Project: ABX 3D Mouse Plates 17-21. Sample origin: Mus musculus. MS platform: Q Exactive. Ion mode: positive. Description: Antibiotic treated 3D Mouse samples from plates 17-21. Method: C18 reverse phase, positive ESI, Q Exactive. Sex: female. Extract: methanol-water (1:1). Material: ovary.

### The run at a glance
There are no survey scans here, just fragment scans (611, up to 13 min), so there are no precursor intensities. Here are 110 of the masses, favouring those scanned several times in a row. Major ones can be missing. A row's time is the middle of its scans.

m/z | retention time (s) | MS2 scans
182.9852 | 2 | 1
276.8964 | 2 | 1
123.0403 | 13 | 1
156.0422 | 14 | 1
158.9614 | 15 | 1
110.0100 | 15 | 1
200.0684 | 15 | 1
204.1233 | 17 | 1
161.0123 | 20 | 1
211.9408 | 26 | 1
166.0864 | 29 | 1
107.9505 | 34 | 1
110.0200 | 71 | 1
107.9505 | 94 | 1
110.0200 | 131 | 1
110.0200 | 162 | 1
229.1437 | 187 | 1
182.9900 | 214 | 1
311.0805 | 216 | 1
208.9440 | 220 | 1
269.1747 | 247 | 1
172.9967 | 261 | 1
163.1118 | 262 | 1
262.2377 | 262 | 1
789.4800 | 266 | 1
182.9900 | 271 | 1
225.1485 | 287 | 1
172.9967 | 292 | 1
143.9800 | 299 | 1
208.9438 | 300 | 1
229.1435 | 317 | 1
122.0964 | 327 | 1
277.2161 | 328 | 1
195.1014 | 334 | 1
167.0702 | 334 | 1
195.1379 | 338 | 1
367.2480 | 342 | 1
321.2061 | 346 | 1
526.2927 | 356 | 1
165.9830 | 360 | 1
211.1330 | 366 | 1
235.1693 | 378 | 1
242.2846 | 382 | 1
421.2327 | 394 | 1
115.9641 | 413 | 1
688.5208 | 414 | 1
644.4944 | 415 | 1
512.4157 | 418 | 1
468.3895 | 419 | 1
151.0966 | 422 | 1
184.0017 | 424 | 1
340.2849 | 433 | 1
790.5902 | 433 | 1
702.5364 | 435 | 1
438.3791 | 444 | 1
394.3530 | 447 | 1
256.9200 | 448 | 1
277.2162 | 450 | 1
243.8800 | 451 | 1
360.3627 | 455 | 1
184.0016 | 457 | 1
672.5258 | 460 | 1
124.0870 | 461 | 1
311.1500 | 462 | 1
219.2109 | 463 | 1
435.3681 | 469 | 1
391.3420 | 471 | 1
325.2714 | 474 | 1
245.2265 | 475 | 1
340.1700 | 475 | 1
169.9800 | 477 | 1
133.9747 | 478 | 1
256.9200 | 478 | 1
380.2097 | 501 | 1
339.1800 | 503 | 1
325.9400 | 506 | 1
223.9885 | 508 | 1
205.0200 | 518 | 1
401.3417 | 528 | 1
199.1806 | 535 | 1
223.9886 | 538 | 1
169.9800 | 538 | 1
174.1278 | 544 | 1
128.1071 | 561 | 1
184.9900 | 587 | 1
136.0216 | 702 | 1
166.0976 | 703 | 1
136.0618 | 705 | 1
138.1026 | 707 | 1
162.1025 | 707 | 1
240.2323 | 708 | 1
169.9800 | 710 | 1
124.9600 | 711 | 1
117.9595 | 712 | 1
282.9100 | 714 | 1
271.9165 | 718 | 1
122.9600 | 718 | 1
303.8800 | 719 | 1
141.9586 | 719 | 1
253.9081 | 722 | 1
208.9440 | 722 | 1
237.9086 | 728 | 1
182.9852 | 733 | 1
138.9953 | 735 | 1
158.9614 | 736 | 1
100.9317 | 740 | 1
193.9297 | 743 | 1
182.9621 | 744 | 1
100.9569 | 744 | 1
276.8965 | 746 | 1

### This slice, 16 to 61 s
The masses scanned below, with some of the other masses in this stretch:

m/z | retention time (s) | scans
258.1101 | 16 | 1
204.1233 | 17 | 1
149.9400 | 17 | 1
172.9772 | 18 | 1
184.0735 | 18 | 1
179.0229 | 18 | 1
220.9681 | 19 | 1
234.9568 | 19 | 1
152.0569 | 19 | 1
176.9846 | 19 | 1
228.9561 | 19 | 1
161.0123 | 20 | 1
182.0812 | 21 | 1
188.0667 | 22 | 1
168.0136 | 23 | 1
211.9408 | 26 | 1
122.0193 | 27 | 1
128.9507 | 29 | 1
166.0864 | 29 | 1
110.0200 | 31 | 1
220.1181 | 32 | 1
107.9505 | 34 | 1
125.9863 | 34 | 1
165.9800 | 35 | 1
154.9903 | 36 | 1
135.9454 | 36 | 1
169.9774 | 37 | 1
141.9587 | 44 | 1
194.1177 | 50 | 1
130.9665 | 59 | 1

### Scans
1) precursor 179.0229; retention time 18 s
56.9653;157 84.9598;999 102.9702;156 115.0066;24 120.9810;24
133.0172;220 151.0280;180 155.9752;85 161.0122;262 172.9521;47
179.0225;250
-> Reads as calcium adduct ion (CaC4H11O5+).

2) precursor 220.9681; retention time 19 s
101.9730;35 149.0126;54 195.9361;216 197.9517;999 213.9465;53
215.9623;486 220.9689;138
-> Reads as inorganic or metal-containing ion.

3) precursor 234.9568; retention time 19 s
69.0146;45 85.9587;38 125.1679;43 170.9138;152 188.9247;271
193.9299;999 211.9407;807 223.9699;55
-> Reads as inorganic or metal-containing ion.

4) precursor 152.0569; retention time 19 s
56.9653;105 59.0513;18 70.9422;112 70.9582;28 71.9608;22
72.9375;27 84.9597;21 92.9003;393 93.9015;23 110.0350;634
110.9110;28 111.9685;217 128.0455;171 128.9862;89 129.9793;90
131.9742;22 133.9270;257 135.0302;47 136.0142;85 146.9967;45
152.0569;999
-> Ion formula C5H6N5O+; adduct and structure open.

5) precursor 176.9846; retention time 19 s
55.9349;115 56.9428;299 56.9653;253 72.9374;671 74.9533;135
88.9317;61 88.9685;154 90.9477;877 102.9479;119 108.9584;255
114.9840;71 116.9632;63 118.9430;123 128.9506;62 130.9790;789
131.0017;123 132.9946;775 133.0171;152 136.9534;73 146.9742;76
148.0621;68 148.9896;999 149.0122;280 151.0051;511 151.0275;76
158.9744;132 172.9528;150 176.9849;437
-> Reads as metal adduct ion.

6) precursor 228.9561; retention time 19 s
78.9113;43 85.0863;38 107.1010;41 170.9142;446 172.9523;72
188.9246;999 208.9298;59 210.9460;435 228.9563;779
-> Reads as inorganic or metal-containing ion.

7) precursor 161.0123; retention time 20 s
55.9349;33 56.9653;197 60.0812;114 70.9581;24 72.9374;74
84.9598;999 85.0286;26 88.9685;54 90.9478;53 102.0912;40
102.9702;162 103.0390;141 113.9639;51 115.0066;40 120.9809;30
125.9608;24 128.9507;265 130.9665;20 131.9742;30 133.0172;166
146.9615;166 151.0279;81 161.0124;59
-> Reads as calcium adduct ion (CaC4H9O4+).

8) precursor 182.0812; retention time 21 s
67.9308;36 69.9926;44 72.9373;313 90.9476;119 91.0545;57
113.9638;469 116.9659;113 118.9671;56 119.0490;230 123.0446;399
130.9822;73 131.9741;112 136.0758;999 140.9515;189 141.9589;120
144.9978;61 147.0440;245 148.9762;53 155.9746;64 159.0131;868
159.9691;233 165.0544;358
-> Ion formula C9H12NO3+; adduct and structure open. This scan alone may not settle the call. Much of the strong signal is not assigned to this ion.

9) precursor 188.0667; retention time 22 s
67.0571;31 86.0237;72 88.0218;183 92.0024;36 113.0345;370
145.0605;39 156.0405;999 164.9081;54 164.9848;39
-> Ion C6H10N3O4+, likely [M+H]+ of C6H9N3O4; structure open.
Candidates for C6H9N3O4 [M+H]+, with the chance of each: COCCn1c(=O)[nH]c(=O)[nH]c1=O (in silico): 14%; methyl N-[(2,5-dioxoimidazolidin-4-yl)methyl]carbamate, COC(=O)NCC1NC(=O)NC1=O: 4%; something else: 82%
Peaks: 156.0405 = C5H6N3O3+; 113.0345 = C4H5N2O2+; 86.0237 = C3H4NO2+

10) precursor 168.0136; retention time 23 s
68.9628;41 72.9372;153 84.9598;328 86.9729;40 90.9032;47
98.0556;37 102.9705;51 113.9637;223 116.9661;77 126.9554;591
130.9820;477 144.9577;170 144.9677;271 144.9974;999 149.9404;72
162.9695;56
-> Reads as inorganic or metal-containing ion.

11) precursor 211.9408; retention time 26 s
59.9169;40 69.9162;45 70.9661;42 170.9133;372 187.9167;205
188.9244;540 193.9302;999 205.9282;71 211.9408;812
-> Reads as inorganic or metal-containing ion.

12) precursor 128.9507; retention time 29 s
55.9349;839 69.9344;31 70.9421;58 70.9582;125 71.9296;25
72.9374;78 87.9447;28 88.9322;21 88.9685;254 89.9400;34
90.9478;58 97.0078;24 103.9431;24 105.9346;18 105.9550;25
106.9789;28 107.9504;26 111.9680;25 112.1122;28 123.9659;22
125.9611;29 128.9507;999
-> Reads as inorganic or metal-containing ion.

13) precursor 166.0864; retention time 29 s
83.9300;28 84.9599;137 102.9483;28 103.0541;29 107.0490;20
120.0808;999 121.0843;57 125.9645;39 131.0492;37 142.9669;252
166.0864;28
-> Likely Phenylalanine, NC(Cc1ccccc1)C(=O)O (C9H11NO2, [M+H]+). This scan alone may not settle the call.
Candidates for C9H11NO2 [M+H]+, with the chance of each: Phenylalanine, NC(Cc1ccccc1)C(=O)O: 81%; something else: 19%
Peaks: 166.0864 = C9H12NO2+ (precursor); 120.0808 = C8H10N+ phenylalanine immonium

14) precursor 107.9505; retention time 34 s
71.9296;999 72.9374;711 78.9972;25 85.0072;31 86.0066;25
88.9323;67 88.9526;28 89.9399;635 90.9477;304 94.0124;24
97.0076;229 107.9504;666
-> Reads as inorganic or metal-containing ion.

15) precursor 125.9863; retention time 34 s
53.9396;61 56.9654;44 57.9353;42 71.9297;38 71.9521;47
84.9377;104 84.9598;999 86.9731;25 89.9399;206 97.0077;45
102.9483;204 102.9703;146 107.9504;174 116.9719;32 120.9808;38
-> Reads as inorganic or metal-containing ion.

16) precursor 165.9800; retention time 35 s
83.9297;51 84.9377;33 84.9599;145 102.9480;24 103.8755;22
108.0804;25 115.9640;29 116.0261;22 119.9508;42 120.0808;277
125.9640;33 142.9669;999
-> Reads as inorganic or metal-containing ion.

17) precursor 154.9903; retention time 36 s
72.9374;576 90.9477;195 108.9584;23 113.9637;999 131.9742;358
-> Reads as inorganic or metal-containing ion.

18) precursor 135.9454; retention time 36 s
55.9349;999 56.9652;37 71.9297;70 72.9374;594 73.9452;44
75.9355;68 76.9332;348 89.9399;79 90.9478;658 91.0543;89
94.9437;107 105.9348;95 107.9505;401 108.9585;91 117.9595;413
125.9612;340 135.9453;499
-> Reads as inorganic or metal-containing ion.

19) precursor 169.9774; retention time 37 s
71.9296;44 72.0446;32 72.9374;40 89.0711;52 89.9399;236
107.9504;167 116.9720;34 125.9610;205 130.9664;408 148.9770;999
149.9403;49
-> Reads as inorganic or metal-containing ion.

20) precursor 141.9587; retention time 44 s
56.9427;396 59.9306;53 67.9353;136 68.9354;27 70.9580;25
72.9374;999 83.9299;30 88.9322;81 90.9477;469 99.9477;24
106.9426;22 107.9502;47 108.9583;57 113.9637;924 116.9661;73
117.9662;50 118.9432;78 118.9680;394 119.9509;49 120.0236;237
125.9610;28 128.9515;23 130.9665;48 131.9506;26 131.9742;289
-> Reads as inorganic or metal-containing ion.

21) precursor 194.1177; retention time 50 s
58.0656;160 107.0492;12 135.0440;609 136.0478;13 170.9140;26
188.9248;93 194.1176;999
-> [M]+ of C11H16NO2; best candidate, uncertain: (4-carboxyphenyl)methyl-trimethylazanium, C[N+](C)(C)Cc1ccc(C(=O)O)cc1.
Candidates for C11H16NO2 [M]+, with the chance of each: (4-carboxyphenyl)methyl-trimethylazanium, C[N+](C)(C)Cc1ccc(C(=O)O)cc1: 57%; (3-carboxyphenyl)methyl-trimethylazanium, C[N+](C)(C)Cc1cccc(C(=O)O)c1: 6%; something else: 37%
Peaks: 194.1176 = C11H16NO2+ (precursor); 135.0440 = C8H7O2+; 58.0656 = C3H8N+

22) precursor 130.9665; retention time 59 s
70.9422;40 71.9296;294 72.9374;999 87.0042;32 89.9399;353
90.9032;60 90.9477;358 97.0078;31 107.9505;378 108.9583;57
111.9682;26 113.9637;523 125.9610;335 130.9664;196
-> Reads as inorganic or metal-containing ion.

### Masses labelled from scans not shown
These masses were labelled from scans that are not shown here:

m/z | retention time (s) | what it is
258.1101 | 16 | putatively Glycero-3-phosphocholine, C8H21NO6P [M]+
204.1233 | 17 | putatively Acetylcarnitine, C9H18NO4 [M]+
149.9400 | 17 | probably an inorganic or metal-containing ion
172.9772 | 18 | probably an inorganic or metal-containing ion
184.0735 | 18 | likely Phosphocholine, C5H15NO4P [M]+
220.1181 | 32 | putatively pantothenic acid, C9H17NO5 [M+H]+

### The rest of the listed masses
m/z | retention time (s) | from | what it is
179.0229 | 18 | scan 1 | probably a calcium adduct ion
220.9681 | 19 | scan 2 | probably an inorganic or metal-containing ion
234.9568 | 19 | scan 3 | probably an inorganic or metal-containing ion
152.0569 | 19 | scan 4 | probably C5H6N5O+
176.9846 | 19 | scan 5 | probably a metal adduct ion
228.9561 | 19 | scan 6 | probably an inorganic or metal-containing ion
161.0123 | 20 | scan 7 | probably a calcium adduct ion
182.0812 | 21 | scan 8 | probably C9H12NO3+ (the spectrum may be mixed)
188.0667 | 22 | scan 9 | probably C6H9N3O4 [M+H]+
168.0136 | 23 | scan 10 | probably an inorganic or metal-containing ion
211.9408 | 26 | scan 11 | probably an inorganic or metal-containing ion
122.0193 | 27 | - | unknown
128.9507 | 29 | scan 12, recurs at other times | probably an inorganic or metal-containing ion (perhaps background, or a peak's tail)
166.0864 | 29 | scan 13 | likely Phenylalanine, C9H11NO2 [M+H]+
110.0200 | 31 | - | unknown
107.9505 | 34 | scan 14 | probably an inorganic or metal-containing ion
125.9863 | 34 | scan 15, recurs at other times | probably an inorganic or metal-containing ion (perhaps background, or a peak's tail)
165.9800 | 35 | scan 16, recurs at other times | probably an inorganic or metal-containing ion (perhaps background, or a peak's tail)
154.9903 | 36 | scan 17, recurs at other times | probably an inorganic or metal-containing ion (perhaps background, or a peak's tail)
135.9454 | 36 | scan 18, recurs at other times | probably an inorganic or metal-containing ion (perhaps background, or a peak's tail)
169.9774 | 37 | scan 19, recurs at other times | probably an inorganic or metal-containing ion (perhaps background, or a peak's tail)
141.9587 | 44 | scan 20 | probably an inorganic or metal-containing ion
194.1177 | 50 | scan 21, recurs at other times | tentatively (4-carboxyphenyl)methyl-trimethylazanium, C11H16NO2 [M]+, usually a lab contaminant (perhaps background, or a peak's tail)
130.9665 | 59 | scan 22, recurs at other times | probably an inorganic or metal-containing ion (perhaps background, or a peak's tail)